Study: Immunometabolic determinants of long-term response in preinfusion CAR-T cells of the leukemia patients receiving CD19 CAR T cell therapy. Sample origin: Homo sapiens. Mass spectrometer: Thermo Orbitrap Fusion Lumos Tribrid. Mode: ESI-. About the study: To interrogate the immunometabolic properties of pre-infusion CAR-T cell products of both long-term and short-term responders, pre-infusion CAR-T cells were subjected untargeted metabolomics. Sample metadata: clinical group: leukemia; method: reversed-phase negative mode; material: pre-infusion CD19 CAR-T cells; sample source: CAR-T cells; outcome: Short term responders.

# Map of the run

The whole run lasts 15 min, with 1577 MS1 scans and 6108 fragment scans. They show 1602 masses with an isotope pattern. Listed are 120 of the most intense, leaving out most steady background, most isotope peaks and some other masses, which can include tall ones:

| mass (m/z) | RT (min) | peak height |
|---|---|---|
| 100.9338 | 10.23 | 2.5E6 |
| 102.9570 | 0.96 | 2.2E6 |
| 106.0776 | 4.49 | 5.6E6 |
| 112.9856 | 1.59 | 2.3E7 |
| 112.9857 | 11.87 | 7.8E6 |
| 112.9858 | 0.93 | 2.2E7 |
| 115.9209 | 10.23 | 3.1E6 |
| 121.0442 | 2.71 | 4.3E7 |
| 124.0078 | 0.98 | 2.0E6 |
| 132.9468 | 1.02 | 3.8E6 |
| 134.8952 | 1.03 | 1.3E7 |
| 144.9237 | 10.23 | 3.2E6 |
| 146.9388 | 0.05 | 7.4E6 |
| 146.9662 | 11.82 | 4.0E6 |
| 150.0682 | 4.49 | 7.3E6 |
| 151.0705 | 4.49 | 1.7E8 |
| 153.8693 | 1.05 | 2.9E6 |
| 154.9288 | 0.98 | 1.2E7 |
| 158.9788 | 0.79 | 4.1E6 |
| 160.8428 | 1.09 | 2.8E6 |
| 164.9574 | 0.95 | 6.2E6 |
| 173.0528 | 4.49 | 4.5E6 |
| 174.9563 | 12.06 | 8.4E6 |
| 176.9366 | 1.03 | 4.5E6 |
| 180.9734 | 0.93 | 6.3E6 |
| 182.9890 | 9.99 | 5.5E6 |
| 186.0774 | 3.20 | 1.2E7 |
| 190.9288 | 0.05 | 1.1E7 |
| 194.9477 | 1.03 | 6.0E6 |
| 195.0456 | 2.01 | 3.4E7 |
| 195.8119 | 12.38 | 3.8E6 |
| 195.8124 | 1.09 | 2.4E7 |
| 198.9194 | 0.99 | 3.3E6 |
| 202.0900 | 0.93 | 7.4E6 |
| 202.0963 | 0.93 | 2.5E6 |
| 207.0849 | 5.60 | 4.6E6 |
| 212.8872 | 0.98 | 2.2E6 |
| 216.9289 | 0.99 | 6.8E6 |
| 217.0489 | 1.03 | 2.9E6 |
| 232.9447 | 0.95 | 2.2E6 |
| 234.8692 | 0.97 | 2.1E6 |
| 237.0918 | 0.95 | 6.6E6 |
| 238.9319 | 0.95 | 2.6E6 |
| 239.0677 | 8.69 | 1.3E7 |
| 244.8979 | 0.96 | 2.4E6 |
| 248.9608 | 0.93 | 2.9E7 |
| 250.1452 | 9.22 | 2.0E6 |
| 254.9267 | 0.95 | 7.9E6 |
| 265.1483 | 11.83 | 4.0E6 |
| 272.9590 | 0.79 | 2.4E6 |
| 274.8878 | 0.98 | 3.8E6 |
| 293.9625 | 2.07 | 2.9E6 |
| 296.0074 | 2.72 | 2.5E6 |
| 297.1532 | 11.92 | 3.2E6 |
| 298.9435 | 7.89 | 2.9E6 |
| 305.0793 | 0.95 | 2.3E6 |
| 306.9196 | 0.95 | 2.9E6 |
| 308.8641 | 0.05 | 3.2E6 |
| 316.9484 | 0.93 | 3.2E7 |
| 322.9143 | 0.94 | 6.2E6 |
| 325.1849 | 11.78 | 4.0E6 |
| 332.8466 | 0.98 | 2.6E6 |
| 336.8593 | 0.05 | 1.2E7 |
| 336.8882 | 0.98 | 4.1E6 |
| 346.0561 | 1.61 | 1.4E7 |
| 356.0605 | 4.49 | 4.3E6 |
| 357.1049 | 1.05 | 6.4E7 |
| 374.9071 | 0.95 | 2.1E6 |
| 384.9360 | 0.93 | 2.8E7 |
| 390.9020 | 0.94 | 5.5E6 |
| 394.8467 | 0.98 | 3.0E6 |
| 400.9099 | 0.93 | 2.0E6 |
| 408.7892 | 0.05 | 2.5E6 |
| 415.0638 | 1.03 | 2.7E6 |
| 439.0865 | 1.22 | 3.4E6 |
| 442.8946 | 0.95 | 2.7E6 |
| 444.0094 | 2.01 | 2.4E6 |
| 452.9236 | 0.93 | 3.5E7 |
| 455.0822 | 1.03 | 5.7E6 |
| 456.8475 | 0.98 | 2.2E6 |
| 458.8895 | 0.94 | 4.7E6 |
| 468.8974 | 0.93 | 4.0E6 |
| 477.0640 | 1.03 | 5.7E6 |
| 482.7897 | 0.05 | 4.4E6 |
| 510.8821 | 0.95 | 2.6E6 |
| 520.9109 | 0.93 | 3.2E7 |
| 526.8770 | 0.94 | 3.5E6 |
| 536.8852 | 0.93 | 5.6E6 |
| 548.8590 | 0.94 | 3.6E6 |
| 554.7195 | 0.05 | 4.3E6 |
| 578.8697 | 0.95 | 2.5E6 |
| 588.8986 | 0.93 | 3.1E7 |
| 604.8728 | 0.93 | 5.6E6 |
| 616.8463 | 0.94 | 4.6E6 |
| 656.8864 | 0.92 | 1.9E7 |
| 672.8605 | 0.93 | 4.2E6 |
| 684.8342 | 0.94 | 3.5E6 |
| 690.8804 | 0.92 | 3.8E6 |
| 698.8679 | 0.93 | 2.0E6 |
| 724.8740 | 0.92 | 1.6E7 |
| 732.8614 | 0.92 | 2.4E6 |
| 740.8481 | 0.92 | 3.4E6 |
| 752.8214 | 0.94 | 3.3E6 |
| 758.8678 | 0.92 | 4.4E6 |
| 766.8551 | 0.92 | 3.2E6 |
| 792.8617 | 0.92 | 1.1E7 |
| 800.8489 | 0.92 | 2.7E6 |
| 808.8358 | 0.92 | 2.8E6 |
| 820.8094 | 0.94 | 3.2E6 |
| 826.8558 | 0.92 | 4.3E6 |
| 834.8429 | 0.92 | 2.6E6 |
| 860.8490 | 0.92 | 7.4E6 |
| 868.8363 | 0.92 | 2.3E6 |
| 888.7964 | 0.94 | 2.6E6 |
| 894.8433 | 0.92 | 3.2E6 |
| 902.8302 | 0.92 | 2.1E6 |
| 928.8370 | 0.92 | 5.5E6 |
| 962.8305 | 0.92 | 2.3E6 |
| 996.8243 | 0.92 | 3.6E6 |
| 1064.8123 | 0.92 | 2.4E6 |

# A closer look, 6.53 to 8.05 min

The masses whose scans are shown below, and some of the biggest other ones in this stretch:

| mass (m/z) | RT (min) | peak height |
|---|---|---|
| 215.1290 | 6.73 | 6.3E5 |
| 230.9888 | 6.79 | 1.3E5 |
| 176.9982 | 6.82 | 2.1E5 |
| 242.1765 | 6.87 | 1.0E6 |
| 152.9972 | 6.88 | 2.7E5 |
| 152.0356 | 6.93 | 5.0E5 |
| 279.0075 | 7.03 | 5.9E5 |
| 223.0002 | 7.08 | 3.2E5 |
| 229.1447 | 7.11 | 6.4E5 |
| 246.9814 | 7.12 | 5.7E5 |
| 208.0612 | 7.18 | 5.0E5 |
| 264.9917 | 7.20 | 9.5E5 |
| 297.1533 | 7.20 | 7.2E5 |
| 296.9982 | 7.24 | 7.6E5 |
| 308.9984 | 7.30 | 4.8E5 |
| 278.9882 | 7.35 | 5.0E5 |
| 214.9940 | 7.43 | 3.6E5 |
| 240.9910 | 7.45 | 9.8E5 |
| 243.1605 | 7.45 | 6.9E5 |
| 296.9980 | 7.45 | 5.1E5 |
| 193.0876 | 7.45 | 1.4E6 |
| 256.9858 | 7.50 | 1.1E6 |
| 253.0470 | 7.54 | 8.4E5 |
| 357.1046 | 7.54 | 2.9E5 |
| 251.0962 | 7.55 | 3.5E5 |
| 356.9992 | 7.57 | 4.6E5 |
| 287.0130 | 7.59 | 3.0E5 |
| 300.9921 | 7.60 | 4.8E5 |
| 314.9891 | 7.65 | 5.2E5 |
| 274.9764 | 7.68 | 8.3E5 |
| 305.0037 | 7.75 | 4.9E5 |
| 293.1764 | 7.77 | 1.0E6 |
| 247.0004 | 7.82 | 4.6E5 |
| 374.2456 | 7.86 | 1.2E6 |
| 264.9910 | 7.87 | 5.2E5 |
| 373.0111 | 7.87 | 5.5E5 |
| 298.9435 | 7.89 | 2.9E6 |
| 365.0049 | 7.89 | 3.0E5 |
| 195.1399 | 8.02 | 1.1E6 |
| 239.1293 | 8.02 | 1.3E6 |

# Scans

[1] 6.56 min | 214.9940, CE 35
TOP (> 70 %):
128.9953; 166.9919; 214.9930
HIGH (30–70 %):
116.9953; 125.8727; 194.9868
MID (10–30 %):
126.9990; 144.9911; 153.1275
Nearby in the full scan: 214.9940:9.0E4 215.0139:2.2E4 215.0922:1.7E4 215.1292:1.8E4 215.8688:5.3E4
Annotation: Likely formula C7H2F6O ([M-H]-, ion C7HF6O-).
Peak assignments:
m/z 116.9953 C5F3- (C2HF3O lost)
m/z 166.9919 C6F5- (CHFO lost)
m/z 194.9868 C7F5O- (HF lost)
m/z 214.9930 precursor
Ranked candidates for C7H2F6O [M-H]-:
4-(difluoromethyl)-2,3,5,6-tetrafluorophenol, Oc1c(F)c(F)c(C(F)F)c(F)c1F, p=0.17
2,3,6-trifluoro-4-(trifluoromethyl)phenol, Oc1c(F)cc(C(F)(F)F)c(F)c1F, p=0.13
2-(difluoromethyl)-3,4,5,6-tetrafluorophenol, Oc1c(F)c(F)c(F)c(F)c1C(F)F, p=0.04
2,3,6-trifluoro-5-(trifluoromethyl)phenol, Oc1c(F)c(F)cc(C(F)(F)F)c1F, p=0.04
2,3,4-trifluoro-5-(trifluoromethyl)phenol, Oc1cc(C(F)(F)F)c(F)c(F)c1F, p=0.04
not listed, p=0.58

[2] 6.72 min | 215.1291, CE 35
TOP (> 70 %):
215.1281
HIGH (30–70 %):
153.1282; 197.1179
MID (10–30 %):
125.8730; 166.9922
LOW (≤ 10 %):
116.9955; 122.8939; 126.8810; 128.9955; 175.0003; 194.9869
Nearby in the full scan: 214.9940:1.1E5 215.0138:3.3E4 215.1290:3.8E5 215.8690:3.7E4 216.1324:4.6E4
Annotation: Likely formula C11H20O4 ([M-H]-, ion C11H19O4-). Class: Fatty Acyls.
Peak assignments:
m/z 153.1282 C10H17O- (CH2O3 lost)
m/z 197.1179 C11H17O3- (H2O lost)
m/z 215.1281 precursor
Ranked candidates for C11H20O4 [M-H]-:
Undecanedioic acid, O=C(O)CCCCCCCCCC(=O)O, p=0.29
not listed, p=0.71

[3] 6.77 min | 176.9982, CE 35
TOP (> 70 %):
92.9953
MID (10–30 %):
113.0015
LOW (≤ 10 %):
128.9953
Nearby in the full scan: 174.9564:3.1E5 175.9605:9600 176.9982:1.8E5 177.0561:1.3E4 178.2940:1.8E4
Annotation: Ion formula C4H2F5O2-; adduct and structure open.
Peak assignments:
m/z 92.9953 C3F3- (CH2F2O2 lost)
m/z 113.0015 C3HF4- (CHFO2 lost)

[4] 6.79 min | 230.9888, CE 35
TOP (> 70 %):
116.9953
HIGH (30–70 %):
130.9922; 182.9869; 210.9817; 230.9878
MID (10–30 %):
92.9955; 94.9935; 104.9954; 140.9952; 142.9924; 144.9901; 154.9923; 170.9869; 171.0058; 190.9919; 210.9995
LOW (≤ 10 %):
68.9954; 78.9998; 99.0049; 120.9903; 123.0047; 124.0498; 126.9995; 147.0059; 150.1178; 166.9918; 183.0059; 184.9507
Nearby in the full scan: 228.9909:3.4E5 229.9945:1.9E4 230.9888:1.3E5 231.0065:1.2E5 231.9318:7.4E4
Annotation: Tentative composition C7HF6O2-.
Peak assignments:
m/z 68.9954 CF3-
m/z 78.9998 C2HF2O-
m/z 92.9955 C3F3-
m/z 99.0049 C5HF2-
m/z 104.9954 C4F3-
m/z 116.9953 C5F3-
m/z 120.9903 C4F3O-
m/z 130.9922 C3F5- (C4HFO2 lost)
m/z 142.9924 C4F5- (C3HFO2 lost)
m/z 166.9918 C6F5- (CHFO2 lost)
m/z 170.9869 C5F5O- (C2HFO lost)
m/z 210.9817 C7F5O2- (HF lost)
m/z 230.9878 precursor

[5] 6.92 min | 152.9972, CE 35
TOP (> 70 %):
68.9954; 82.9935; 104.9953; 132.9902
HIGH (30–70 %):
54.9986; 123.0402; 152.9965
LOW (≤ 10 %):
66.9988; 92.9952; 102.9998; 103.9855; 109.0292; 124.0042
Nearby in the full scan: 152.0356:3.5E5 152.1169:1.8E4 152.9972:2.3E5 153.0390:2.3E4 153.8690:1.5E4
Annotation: Likely formula C5H2F4O ([M-H]-, ion C5HF4O-).
Peak assignments:
m/z 54.9986 C3F- (C2HF3O lost)
m/z 68.9954 CF3- (C4HFO lost)
m/z 82.9935 C4FO- (CHF3 lost)
m/z 92.9952 C3F3- (C2HFO lost)
m/z 102.9998 C4HF2O- (CF2 lost)
m/z 104.9953 C4F3- (CHFO lost)
m/z 132.9902 C5F3O- (HF lost)
m/z 152.9965 precursor
Ranked candidates for C5H2F4O [M-H]-:
2-fluoro-5-(trifluoromethyl)furan, Fc1ccc(C(F)(F)F)o1, p=0.11
O=C(CC#CF)C(F)(F)F (in silico), p=0.03
not listed, p=0.86

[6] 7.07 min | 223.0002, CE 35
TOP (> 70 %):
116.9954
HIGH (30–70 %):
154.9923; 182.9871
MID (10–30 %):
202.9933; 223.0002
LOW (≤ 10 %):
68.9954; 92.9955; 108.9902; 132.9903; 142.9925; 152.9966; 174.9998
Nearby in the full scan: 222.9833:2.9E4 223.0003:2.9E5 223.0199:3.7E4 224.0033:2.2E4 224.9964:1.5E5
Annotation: Likely formula C6H3F7O ([M-H]-, ion C6H2F7O-).
Peak assignments:
m/z 92.9955 C3F3-
m/z 108.9902 C3F3O-
m/z 116.9954 C5F3-
m/z 142.9925 C4F5- (C2H2F2O lost)
m/z 202.9933 C6HF6O- (HF lost)
m/z 223.0002 precursor

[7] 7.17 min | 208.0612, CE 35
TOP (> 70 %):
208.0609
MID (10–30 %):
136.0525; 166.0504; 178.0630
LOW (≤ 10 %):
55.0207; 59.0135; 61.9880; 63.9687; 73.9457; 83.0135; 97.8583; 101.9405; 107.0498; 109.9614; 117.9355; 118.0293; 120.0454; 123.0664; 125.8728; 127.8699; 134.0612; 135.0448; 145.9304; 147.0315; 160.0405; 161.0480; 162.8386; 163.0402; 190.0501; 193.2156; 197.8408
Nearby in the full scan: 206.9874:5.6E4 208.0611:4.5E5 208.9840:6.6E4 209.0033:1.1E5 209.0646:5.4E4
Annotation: Ion formula C10H10NO4-; adduct and structure open.
Peak assignments:
m/z 59.0135 C2H3O2-
m/z 83.0135 C4H3O2-
m/z 107.0498 C7H7O-
m/z 118.0293 C7H4NO- (C3H6O3 lost)
m/z 120.0454 C7H6NO- (C3H4O3 lost)
m/z 134.0612 C8H8NO- (C2H2O3 lost)
m/z 135.0448 C8H7O2- (C2H3NO2 lost)
m/z 136.0525 C8H8O2-•
m/z 160.0405 C9H6NO2- (CH4O2 lost)
m/z 161.0480 C9H7NO2-•
m/z 163.0402 C9H7O3- (CH3NO lost)
m/z 166.0504 C8H8NO3- (C2H2O lost)
m/z 190.0501 C10H8NO3- (H2O lost)
m/z 208.0609 precursor

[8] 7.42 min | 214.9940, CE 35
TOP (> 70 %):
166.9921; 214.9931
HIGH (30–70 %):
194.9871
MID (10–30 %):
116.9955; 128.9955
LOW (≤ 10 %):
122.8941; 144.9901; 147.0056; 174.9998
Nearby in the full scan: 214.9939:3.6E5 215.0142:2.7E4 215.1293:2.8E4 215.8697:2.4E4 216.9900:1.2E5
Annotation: Likely formula C7H2F6O ([M-H]-, ion C7HF6O-). Class: Benzene and substituted derivatives.
Peak assignments:
m/z 116.9955 C5F3- (C2HF3O lost)
m/z 194.9871 C7F5O- (HF lost)
m/z 214.9931 precursor
Ranked candidates for C7H2F6O [M-H]-:
4-(difluoromethyl)-2,3,5,6-tetrafluorophenol, Oc1c(F)c(F)c(C(F)F)c(F)c1F, p=0.17
2,3,6-trifluoro-4-(trifluoromethyl)phenol, Oc1c(F)cc(C(F)(F)F)c(F)c1F, p=0.13
2-(difluoromethyl)-3,4,5,6-tetrafluorophenol, Oc1c(F)c(F)c(F)c(F)c1C(F)F, p=0.04
2,3,6-trifluoro-5-(trifluoromethyl)phenol, Oc1c(F)c(F)cc(C(F)(F)F)c1F, p=0.04
2,3,4-trifluoro-5-(trifluoromethyl)phenol, Oc1cc(C(F)(F)F)c(F)c(F)c1F, p=0.04
not listed, p=0.58

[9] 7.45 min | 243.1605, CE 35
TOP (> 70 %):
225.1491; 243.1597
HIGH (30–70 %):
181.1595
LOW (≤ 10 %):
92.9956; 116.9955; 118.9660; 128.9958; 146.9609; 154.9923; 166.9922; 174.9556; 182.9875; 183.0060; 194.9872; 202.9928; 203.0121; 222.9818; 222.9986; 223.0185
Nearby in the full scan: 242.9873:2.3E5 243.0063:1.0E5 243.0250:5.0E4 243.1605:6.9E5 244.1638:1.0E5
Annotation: Likely formula C13H24O4 ([M-H]-, ion C13H23O4-).
Peak assignments:
m/z 181.1595 C12H21O- (CH2O3 lost)
m/z 225.1491 C13H21O3- (H2O lost)
m/z 243.1597 precursor
Ranked candidates for C13H24O4 [M-H]-:
Brassylic acid, O=C(O)CCCCCCCCCCCC(=O)O, p=0.15
not listed, p=0.85

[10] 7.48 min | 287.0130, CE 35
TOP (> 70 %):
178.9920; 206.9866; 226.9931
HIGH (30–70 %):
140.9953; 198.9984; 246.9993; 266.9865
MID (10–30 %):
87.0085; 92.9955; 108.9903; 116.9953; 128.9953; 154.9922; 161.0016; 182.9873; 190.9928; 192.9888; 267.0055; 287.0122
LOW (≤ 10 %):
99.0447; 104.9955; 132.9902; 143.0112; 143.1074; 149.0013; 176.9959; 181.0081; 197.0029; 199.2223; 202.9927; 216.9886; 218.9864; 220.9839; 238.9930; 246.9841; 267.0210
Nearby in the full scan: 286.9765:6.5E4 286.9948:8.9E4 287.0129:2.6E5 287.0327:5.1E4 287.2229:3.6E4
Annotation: Neutral losses: HF to 267.0055. No formula scored well. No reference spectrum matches.

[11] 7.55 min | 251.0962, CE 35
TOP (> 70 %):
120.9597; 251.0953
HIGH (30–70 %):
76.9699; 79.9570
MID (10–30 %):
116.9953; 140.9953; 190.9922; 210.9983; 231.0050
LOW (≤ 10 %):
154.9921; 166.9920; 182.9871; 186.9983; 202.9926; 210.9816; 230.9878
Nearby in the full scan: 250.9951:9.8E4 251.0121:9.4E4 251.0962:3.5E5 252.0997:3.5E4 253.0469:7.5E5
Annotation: Likely formula C10H20O5S ([M-H]-, ion C10H19O5S-).
Peak assignments:
m/z 76.9699 CHO2S-
m/z 120.9597 C2HO4S-
m/z 251.0953 precursor
Ranked candidates for C10H20O5S [M-H]-:
2-octoxy-2-oxoethanesulfonic acid, CCCCCCCCOC(=O)CS(=O)(=O)O, p=0.45
CCCCC(CC)COC(=O)CS(=O)(=O)O (in silico), p=0.03
not listed, p=0.52

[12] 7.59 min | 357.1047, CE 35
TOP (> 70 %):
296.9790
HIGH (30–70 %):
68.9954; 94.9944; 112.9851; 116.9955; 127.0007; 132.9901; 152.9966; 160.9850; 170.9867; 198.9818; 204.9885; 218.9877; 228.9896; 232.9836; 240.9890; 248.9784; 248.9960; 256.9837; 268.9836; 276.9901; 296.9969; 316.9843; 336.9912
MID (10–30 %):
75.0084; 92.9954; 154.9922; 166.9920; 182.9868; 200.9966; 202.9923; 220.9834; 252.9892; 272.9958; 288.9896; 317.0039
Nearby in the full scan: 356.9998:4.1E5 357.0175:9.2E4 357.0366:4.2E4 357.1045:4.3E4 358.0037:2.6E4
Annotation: No formula scored well. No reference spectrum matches. The spectrum may be mixed.

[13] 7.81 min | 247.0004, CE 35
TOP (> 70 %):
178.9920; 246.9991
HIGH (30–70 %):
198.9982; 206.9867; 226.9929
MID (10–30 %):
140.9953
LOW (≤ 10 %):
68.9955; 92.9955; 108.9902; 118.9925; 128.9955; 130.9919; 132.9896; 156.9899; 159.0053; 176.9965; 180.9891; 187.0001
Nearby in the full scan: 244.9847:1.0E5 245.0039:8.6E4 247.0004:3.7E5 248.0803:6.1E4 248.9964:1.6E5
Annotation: Likely formula C8H3F7O ([M-H]-, ion C8H2F7O-).
Peak assignments:
m/z 68.9955 CF3-
m/z 92.9955 C3F3-
m/z 176.9965 C7HF4O- (CHF3 lost)
m/z 226.9929 C8HF6O- (HF lost)
m/z 246.9991 precursor
Ranked candidates for C8H3F7O [M-H]-:
4-fluoro-3,5-bis(trifluoromethyl)phenol, Oc1cc(C(F)(F)F)c(F)c(C(F)(F)F)c1, p=0.10
2-fluoro-3,5-bis(trifluoromethyl)phenol, Oc1cc(C(F)(F)F)cc(C(F)(F)F)c1F, p=0.08
3-fluoro-4,5-bis(trifluoromethyl)phenol, Oc1cc(F)c(C(F)(F)F)c(C(F)(F)F)c1, p=0.07
2-fluoro-3,4-bis(trifluoromethyl)phenol, Oc1ccc(C(F)(F)F)c(C(F)(F)F)c1F, p=0.04
3-fluoro-2,5-bis(trifluoromethyl)phenol, Oc1cc(C(F)(F)F)cc(F)c1C(F)(F)F, p=0.04
not listed, p=0.67

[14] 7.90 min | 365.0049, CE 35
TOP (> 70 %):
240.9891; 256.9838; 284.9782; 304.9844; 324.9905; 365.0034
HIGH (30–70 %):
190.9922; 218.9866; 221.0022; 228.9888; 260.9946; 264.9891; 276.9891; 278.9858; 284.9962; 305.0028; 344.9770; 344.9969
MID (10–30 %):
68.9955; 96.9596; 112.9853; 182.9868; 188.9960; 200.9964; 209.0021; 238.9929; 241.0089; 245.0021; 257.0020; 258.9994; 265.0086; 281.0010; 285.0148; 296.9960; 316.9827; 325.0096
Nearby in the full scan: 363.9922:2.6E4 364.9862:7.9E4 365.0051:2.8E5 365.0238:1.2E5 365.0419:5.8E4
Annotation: Neutral losses: HF to 344.9969. No formula scored well. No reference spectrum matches.

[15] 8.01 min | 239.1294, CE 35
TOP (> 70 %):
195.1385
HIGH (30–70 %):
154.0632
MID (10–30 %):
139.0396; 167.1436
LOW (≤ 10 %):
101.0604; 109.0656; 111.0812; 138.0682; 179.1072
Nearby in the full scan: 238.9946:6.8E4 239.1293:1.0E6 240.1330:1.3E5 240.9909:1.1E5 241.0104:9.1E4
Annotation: Likely formula C13H20O4 ([M-H]-, ion C13H19O4-).
Peak assignments:
m/z 101.0604 C5H9O2-
m/z 109.0656 C7H9O-
m/z 111.0812 C7H11O-
m/z 139.0396 C7H7O3-
m/z 154.0632 C8H10O3-•
m/z 167.1436 C11H19O- (C2O3 lost)
m/z 179.1072 C11H15O2- (C2H4O2 lost)
m/z 195.1385 C12H19O2- (CO2 lost)
Ranked candidates for C13H20O4 [M-H]-:
CC(C)CC(=O)C1=C(O)C(CC(C)C)OC1=O, p=0.07
CC(C)(C)C(=O)C1(O)OC(=O)C=C1C(C)(C)C (in silico), p=0.07
not listed, p=0.86

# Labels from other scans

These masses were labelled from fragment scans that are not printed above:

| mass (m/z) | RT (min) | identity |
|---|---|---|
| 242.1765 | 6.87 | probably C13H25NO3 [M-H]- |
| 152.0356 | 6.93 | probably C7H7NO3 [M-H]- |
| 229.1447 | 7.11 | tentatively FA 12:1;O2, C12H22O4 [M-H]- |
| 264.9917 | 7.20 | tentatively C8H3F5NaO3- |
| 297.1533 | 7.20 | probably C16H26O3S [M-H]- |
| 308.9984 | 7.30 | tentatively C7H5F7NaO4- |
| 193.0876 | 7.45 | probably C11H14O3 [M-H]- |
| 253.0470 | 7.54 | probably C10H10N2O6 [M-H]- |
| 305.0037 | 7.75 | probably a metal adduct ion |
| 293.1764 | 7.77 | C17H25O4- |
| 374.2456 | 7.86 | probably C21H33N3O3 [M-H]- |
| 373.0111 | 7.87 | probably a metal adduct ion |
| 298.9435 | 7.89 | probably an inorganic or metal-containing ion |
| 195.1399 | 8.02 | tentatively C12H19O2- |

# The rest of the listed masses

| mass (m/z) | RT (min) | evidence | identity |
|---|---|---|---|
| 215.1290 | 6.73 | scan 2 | probably C11H20O4 [M-H]- |
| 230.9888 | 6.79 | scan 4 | tentatively C7HF6O2- |
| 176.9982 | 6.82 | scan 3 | C4H2F5O2- |
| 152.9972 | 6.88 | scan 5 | probably C5H2F4O [M-H]- |
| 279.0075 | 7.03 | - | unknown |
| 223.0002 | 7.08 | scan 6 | probably C6H3F7O [M-H]- |
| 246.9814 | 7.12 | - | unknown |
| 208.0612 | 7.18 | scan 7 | C10H10NO4- |
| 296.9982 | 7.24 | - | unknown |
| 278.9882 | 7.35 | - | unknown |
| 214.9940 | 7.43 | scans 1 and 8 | probably C7H2F6O [M-H]- |
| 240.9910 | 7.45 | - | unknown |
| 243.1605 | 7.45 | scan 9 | probably C13H24O4 [M-H]- |
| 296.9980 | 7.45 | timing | probably [M-H+CH3COONa]- of the molecule that gives 214.9940 (C7H2F6O) |
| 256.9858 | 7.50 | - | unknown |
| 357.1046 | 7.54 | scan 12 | unknown |
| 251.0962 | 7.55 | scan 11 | probably C10H20O5S [M-H]- |
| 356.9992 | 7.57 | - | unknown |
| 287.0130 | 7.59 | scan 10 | unknown |
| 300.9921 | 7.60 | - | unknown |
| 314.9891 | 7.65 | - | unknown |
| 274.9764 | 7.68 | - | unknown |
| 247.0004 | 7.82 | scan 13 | probably C8H3F7O [M-H]- |
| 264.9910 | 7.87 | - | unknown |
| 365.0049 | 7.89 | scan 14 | unknown |
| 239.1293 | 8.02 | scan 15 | probably C13H20O4 [M-H]- |

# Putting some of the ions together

- At 7.43 min, 2 masses probably come from one molecule, C7H2F6O: 214.9940 [M-H]- and 296.9980 [M-H+CH3COONa]-.